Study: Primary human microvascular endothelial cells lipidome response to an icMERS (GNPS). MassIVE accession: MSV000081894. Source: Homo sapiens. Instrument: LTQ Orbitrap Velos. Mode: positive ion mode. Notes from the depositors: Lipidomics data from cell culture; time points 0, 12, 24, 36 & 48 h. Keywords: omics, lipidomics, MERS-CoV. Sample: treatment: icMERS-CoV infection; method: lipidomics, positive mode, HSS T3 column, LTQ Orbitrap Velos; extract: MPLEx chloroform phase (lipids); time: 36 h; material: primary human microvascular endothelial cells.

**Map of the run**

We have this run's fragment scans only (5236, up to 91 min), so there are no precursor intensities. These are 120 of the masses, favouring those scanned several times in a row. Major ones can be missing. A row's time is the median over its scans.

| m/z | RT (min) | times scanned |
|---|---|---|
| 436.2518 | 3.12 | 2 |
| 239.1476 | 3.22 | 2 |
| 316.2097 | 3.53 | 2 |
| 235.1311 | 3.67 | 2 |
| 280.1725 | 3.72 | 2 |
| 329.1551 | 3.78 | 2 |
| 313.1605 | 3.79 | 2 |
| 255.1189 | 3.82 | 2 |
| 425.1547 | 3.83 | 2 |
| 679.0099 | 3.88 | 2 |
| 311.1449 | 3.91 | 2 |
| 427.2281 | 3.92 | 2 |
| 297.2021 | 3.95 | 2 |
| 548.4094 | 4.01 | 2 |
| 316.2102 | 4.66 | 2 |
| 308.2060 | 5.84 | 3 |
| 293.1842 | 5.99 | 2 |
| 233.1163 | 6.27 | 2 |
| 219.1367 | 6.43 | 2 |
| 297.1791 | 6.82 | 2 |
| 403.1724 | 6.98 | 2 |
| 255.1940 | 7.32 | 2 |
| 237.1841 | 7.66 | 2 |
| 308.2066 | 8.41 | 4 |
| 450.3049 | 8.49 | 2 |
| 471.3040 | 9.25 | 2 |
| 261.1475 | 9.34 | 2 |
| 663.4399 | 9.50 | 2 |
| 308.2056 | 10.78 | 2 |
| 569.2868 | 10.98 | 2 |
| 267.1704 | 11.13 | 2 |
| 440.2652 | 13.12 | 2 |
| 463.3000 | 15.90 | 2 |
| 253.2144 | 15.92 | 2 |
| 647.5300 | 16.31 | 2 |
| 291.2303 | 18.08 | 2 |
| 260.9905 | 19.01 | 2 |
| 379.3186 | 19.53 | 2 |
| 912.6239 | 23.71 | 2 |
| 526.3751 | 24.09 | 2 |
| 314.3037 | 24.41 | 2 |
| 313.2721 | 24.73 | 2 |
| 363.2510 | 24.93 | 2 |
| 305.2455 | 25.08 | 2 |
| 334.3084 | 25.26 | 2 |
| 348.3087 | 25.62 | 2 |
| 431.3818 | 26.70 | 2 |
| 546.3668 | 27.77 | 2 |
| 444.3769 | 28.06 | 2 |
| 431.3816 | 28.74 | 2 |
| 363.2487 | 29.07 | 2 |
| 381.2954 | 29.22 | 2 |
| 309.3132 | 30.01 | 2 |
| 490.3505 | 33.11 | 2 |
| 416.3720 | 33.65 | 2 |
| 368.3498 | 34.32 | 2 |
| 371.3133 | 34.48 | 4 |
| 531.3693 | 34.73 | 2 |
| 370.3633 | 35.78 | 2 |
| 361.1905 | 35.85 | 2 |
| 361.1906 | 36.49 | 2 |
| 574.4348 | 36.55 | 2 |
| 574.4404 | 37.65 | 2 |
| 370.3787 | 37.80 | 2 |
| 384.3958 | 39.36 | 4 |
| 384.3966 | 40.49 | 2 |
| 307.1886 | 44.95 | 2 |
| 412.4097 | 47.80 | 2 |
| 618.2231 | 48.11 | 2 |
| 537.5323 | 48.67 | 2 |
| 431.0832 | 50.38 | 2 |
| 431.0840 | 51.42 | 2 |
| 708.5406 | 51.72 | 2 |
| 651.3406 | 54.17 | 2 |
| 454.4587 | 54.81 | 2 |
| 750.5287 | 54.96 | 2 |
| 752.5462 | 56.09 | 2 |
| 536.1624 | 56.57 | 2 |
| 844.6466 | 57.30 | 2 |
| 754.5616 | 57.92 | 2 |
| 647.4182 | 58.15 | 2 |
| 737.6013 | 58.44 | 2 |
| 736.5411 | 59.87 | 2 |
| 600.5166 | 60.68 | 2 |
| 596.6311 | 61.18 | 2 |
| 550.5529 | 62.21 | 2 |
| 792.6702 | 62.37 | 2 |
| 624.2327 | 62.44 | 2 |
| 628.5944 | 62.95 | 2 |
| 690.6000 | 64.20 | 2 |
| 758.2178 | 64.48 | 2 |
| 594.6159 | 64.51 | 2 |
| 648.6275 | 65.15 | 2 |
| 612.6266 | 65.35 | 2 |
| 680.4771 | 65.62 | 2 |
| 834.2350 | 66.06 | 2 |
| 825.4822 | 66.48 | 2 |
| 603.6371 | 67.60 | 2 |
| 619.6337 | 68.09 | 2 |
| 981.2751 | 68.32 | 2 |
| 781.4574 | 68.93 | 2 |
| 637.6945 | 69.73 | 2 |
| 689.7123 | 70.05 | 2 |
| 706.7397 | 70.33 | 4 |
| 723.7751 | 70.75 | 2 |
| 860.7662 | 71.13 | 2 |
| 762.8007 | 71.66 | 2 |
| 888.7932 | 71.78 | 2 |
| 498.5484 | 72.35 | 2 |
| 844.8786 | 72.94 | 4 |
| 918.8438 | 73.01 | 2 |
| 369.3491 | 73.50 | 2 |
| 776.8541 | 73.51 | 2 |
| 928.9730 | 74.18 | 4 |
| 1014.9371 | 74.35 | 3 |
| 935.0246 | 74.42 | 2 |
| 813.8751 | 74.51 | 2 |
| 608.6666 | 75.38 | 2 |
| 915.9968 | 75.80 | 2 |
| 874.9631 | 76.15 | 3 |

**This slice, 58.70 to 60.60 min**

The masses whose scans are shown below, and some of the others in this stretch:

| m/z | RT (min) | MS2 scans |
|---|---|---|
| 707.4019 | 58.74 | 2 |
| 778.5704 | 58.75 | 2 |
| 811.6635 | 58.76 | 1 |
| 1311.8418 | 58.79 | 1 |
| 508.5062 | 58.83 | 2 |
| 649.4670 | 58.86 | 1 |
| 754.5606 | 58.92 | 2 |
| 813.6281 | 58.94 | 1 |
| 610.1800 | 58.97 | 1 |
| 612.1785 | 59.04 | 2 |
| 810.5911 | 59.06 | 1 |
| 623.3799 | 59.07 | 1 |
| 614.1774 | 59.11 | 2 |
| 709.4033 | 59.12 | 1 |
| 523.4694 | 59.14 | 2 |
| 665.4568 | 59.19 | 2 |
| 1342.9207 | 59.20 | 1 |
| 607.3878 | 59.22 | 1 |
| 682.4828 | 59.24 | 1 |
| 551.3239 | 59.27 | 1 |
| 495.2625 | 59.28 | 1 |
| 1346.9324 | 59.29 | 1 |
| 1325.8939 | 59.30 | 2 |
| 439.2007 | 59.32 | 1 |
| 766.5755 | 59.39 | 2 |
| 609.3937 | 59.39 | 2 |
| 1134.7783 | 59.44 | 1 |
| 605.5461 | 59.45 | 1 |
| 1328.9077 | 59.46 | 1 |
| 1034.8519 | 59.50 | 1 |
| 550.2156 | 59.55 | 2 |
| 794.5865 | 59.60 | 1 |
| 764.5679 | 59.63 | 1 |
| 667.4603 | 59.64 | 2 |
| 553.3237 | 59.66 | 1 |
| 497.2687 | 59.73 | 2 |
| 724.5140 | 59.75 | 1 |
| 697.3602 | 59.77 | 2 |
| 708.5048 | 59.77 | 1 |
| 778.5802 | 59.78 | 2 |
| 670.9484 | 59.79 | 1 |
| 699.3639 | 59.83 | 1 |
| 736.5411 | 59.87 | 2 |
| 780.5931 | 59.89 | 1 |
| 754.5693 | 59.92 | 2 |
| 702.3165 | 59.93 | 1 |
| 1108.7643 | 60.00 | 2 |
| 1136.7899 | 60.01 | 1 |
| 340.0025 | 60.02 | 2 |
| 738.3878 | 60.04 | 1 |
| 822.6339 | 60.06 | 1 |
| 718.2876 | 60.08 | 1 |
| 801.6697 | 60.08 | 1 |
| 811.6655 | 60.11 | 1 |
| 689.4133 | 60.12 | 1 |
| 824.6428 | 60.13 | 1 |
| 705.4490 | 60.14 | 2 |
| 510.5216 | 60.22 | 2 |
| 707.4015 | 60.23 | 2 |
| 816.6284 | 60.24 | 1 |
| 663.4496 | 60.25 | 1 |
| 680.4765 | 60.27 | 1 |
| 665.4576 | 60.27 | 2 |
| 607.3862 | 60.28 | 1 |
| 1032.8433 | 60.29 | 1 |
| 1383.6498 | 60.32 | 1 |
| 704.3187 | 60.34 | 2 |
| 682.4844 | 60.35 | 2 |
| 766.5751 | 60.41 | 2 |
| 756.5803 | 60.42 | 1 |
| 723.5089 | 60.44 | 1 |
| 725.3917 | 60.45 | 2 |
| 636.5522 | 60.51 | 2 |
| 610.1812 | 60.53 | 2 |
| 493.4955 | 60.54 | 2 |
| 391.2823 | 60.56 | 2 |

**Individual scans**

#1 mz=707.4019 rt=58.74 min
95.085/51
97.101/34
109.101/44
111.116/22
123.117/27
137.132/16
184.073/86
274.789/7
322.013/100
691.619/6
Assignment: Low-mass fragments fit 137.132 C10H17+, 123.117 C9H15+, 111.116 C8H15+, 109.101 C8H13+, 97.101 C7H13+, 95.085 C7H11+.

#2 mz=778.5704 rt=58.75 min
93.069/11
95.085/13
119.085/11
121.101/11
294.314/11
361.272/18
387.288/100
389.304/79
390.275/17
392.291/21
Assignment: Composition C45H81NO7P+; not identified further. Class: Glycerophospholipids.
Annotated peaks:
93.069 C7H9+
95.085 C7H11+
119.085 C9H11+
121.101 C9H13+
294.314 C20H40N+
361.272 C23H37O3+
387.288 C25H39O3+
389.304 C25H41O3+
392.291 C20H43NO4P+

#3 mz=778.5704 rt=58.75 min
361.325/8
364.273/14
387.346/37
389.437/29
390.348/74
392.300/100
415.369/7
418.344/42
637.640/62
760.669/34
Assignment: Best ion formula, uncertain: C45H81NO7P+.

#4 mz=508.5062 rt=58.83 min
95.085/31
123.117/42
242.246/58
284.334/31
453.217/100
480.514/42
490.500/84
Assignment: Best ion formula, uncertain: C33H66NO2+.

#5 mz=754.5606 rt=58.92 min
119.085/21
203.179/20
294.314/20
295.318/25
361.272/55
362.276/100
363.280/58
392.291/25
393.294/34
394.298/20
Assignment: Low-mass fragments fit 119.085 C9H11+.

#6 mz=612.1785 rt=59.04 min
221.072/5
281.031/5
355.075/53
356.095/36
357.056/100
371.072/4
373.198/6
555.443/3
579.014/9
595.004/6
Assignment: Likely siloxane background ion. This scan alone may not settle the call.

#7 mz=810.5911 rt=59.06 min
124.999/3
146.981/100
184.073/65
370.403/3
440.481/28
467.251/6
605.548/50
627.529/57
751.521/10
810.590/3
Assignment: Formula only (level 4): C44H86NO8P, [M+Na]+.
Annotated peaks:
146.981 C2H5NaO4P+
440.481 C29H62NO+
467.251 C23H41NaO6P+
751.521 C41H77NaO8P+ (C3H9N lost)
810.590 C44H86NNaO8P+ (precursor)

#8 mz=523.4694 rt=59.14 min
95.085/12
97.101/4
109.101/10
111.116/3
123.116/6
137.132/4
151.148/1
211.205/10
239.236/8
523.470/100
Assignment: Best ion formula, uncertain: C33H63O4+.
Annotated peaks:
95.085 C7H11+
97.101 C7H13+
109.101 C8H13+
111.116 C8H15+
123.116 C9H15+
137.132 C10H17+
151.148 C11H19+
211.205 C14H27O+
239.236 C16H31O+
523.470 C33H63O4+ (precursor)

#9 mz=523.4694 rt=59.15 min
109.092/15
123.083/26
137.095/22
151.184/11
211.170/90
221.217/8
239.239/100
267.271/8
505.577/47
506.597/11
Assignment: Composition C33H63O4+; not identified further. This scan alone may not settle the call.

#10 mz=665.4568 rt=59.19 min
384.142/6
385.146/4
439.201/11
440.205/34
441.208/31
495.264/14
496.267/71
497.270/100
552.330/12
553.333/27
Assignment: Composition C42H64O4P+; not identified further. What was isolated is the M+2 isotope of that ion.

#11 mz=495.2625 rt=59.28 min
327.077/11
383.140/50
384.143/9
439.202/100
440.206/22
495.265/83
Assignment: Composition C30H40O4P+; not identified further.
Annotated peaks:
327.077 C18H16O4P+ (C12H24 lost)
383.140 C22H24O4P+ (C8H16 lost)
439.202 C26H32O4P+ (C4H8 lost)
495.265 C30H40O4P+ (precursor)

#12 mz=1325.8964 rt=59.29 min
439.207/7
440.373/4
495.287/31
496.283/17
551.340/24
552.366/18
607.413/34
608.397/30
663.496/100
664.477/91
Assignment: Composition C84H127O8P2+; not identified further. Another ion of the same compound would help confirm this. Some main peaks are unassigned, so the spectrum may be mixed.

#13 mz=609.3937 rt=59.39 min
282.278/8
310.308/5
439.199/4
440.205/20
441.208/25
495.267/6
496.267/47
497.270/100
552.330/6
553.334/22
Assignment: Best ion formula, uncertain: C38H56O4P+. What was isolated is the M+2 isotope of that ion.

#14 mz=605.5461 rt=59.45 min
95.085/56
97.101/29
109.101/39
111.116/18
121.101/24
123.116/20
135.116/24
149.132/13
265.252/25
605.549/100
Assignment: Ion C39H73O4+, likely [M+H-H2O]+ of C39H74O5; structure open.
Annotated peaks:
95.085 C7H11+
97.101 C7H13+
109.101 C8H13+
111.116 C8H15+
121.101 C9H13+
123.116 C9H15+
135.116 C10H15+
149.132 C11H17+
265.252 C18H33O+
605.549 C39H73O4+ (precursor)

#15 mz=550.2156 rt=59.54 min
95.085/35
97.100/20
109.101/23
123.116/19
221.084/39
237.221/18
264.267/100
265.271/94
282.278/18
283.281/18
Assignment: Likely siloxane background ion. This scan alone may not settle the call.

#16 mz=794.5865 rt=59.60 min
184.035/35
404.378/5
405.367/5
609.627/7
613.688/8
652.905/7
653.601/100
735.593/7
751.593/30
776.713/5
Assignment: Best ion formula, uncertain: C42H85NO10P+.

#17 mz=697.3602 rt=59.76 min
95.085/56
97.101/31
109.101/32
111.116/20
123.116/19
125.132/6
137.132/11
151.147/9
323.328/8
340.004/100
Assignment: Low-mass fragments fit 151.147 C11H19+, 137.132 C10H17+, 125.132 C9H17+, 123.116 C9H15+, 111.116 C8H15+, 109.101 C8H13+, 97.101 C7H13+, 95.085 C7H11+.

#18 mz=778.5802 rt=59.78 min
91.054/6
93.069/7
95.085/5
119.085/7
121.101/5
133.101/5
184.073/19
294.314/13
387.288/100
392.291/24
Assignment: Low-mass fragments fit 119.085 C9H11+, 93.069 C7H9+, 91.054 C7H7+.

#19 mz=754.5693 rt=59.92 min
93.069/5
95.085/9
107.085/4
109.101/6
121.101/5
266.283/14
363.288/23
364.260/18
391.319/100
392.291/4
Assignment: Composition C43H81NO7P+; not identified further.
Annotated peaks:
93.069 C7H9+
95.085 C7H11+
107.085 C8H11+
109.101 C8H13+
121.101 C9H13+
266.283 C18H36N+
363.288 C23H39O3+
364.260 C18H39NO4P+
391.319 C25H43O3+
392.291 C20H43NO4P+

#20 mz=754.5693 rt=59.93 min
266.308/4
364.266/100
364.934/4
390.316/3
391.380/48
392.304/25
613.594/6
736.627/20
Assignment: Best ion formula, uncertain: C43H81NO7P+.

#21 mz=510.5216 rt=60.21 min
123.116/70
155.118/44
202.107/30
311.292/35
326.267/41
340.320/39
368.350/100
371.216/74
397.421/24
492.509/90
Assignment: Composition C33H68NO2+; not identified further. This scan alone may not settle the call.
Annotated peaks:
123.116 C9H15+
311.292 C20H39O2+ (C13H29N lost)
340.320 C21H42NO2+ (C12H26 lost)
368.350 C23H46NO2+ (C10H22 lost)
492.509 C33H66NO+ (H2O lost)

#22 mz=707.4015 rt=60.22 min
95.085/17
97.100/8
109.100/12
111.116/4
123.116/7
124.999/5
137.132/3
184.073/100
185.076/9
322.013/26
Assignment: Low-mass fragments fit 123.116 C9H15+, 109.100 C8H13+, 97.100 C7H13+, 95.085 C7H11+.

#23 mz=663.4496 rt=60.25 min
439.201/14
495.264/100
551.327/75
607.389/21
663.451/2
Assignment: Likely Tris(2,4-di-tert-butylphenyl)phosphate, CC(C)(C)c1ccc(OP(=O)(Oc2ccc(C(C)(C)C)cc2C(C)(C)C)Oc2ccc(C(C)(C)C)cc2C(C)(C)C)c(C(C)(C)C)c1 or a close isomer (C42H63O4P, [M+H]+).
Annotated peaks:
439.201 C26H32O4P+
495.264 C30H40O4P+ (C12H24 lost)
551.327 C34H48O4P+ (C8H16 lost)
607.389 C38H56O4P+ (C4H8 lost)
663.451 C42H64O4P+ (precursor)
Chance of each structure for C42H63O4P [M+H]+:
Tris(2,4-di-tert-butylphenyl)phosphate, CC(C)(C)c1ccc(OP(=O)(Oc2ccc(C(C)(C)C)cc2C(C)(C)C)Oc2ccc(C(C)(C)C)cc2C(C)(C)C)c(C(C)(C)C)c1, p=40%
tris(3,5-ditert-butylphenyl) phosphate, CC(C)(C)c1cc(OP(=O)(Oc2cc(C(C)(C)C)cc(C(C)(C)C)c2)Oc2cc(C(C)(C)C)cc(C(C)(C)C)c2)cc(C(C)(C)C)c1, p=4%
other, p=56%

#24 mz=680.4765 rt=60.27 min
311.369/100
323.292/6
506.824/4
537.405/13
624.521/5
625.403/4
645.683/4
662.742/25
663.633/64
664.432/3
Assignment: Composition C42H67NO4P+; not identified further. Another ion of the same compound would help confirm this.

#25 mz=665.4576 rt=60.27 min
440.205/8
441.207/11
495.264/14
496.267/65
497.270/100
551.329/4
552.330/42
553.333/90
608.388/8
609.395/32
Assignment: Best ion formula, uncertain: C42H64O4P+. What was isolated is the M+2 isotope of that ion.

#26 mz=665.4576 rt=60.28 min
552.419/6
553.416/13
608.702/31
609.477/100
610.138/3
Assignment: Best ion formula, uncertain: C42H64O4P+. What was isolated is the M+2 isotope of that ion.

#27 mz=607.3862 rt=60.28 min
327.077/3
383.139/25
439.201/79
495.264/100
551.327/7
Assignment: Ion C38H56O4P+, likely [M+H]+ of C38H55O4P; structure open.
Annotated peaks:
383.139 C22H24O4P+
439.201 C26H32O4P+ (C12H24 lost)
495.264 C30H40O4P+ (C8H16 lost)
551.327 C34H48O4P+ (C4H8 lost)
Chance of each structure for C38H55O4P [M+H]+:
CC(C)(C)c1ccc(OP(=O)(Oc2ccc(C(C)(C)C)cc2C(C)(C)C)Oc2ccc(C(C)(C)C)cc2C(C)(C)C)cc1 (in silico), p=16%
(2-tert-butylphenyl) bis(2,4-ditert-butylphenyl) phosphate, CC(C)(C)c1ccc(OP(=O)(Oc2ccccc2C(C)(C)C)Oc2ccc(C(C)(C)C)cc2C(C)(C)C)c(C(C)(C)C)c1, p=4%
other, p=80%

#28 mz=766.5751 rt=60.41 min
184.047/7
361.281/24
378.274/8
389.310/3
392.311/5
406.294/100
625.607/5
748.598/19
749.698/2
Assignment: Best ion formula, uncertain: C44H81NO7P+. This scan alone may not settle the call.
Annotated peaks:
378.274 C19H41NO4P+
406.294 C24H40NO4+

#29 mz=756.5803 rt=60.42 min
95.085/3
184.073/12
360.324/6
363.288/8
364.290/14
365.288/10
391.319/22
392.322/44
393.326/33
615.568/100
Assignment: Best ion formula, uncertain: C43H83NO7P+.
Annotated peaks:
184.073 C5H15NO4P+
360.324 C24H42NO+
363.288 C23H39O3+
391.319 C25H43O3+
615.568 C41H75O3+ (C2H8NO4P lost)

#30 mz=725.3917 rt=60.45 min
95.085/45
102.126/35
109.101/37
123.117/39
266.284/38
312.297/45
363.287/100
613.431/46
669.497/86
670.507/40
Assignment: Low-mass fragments fit 123.117 C9H15+, 109.101 C8H13+, 95.085 C7H11+.

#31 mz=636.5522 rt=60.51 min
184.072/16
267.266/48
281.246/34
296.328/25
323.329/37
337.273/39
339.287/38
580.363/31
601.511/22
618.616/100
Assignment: Best ion formula, uncertain: C39H74NO5+.
Annotated peaks:
267.266 C18H35O+
281.246 C18H33O2+
296.328 C20H42N+
323.329 C22H43O+
337.273 C21H37O3+
339.287 C21H39O3+

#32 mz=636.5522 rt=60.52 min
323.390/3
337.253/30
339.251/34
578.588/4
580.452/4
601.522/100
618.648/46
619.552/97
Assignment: Best ion formula, uncertain: C39H74NO5+.

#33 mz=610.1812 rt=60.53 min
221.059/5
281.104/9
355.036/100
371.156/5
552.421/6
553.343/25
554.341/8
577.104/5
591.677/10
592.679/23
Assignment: Likely siloxane background ion. This scan alone may not settle the call.

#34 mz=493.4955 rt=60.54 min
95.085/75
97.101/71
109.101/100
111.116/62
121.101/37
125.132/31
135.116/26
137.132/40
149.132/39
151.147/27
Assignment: Level 4: C33H65O2+.
Annotated peaks:
95.085 C7H11+
97.101 C7H13+
109.101 C8H13+
111.116 C8H15+
121.101 C9H13+
125.132 C9H17+
135.116 C10H15+
137.132 C10H17+
149.132 C11H17+
151.147 C11H19+

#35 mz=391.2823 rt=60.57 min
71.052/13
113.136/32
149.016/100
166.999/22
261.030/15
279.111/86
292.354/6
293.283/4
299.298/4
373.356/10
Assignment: Best ion formula, uncertain: C24H39O4+. Some main peaks are unassigned, so the spectrum may be mixed.

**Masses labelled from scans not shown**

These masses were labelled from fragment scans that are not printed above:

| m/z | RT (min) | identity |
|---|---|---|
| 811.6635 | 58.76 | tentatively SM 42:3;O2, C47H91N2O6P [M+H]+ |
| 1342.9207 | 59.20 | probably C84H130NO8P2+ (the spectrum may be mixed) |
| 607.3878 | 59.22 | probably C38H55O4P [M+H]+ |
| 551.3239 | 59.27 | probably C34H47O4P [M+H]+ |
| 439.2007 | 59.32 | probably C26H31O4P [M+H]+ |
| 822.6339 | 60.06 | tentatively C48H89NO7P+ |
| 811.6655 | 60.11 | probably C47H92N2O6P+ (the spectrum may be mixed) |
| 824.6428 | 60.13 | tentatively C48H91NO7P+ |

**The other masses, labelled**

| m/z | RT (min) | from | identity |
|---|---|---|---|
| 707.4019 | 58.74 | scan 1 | not assigned |
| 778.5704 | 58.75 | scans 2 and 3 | C45H81NO7P+ |
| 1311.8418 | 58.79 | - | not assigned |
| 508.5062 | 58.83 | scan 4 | tentatively C33H66NO2+ |
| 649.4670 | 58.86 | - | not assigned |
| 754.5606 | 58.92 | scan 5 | not assigned |
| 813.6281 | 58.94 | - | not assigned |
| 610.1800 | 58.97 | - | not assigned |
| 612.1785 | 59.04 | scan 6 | probably a siloxane background ion |
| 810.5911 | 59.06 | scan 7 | probably C44H86NO8P [M+Na]+ |
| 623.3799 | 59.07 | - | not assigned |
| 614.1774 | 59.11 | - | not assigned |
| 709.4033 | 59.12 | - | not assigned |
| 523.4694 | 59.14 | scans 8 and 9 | tentatively C33H63O4+ |
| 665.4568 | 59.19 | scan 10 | perhaps an isotope peak of C42H64O4P+ |
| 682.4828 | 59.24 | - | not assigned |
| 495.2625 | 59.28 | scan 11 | C30H40O4P+ |
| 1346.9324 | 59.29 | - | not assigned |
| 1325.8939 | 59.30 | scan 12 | probably C84H127O8P2+ (the spectrum may be mixed) |
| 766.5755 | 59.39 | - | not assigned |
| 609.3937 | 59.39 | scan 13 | perhaps an isotope peak of C38H56O4P+ |
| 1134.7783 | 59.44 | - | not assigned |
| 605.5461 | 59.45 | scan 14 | probably C39H74O5 [M+H-H2O]+ |
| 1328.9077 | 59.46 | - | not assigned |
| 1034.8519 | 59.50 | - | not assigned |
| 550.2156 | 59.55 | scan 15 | probably a siloxane background ion |
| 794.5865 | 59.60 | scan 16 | tentatively C42H85NO10P+ |
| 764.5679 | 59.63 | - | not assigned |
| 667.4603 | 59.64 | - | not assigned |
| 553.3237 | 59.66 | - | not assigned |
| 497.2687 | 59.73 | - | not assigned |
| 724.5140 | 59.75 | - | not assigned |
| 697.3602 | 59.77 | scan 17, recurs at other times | not assigned (perhaps background, or a peak's tail) |
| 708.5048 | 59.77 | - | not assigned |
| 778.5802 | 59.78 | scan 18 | not assigned |
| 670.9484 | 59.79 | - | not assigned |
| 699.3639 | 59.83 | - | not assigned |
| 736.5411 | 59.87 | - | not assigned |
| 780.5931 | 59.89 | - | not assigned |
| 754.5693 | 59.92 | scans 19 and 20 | C43H81NO7P+ |
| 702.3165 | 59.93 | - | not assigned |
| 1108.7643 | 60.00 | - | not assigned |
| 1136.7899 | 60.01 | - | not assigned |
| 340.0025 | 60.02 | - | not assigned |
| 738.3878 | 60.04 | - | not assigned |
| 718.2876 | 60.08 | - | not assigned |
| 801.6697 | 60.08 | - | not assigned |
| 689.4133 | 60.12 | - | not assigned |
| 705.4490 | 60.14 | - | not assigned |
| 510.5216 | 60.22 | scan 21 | probably C33H68NO2+ |
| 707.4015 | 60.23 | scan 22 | not assigned |
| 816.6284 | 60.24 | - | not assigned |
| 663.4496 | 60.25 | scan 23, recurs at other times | likely Tris(2,4-di-tert-butylphenyl)phosphate or an isomer, C42H63O4P [M+H]+, usually a lab contaminant (perhaps background, or a peak's tail) |
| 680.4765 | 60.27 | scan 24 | probably C42H67NO4P+ |
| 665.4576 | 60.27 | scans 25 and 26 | perhaps an isotope peak of C42H64O4P+ |
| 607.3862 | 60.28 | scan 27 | probably C38H55O4P [M+H]+ |
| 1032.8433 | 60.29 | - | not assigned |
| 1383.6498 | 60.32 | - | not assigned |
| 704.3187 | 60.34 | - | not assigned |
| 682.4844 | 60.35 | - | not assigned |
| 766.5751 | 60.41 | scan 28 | tentatively C44H81NO7P+ |
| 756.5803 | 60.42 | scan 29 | tentatively C43H83NO7P+ |
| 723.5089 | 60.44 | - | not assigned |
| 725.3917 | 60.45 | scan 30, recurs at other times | not assigned (perhaps background, or a peak's tail) |
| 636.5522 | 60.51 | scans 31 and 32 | tentatively C39H74NO5+ |
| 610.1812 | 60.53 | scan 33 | probably a siloxane background ion |
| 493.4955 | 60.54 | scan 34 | C33H65O2+ |
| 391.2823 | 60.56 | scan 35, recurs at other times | tentatively C24H39O4+ (the spectrum may be mixed) (perhaps background, or a peak's tail) |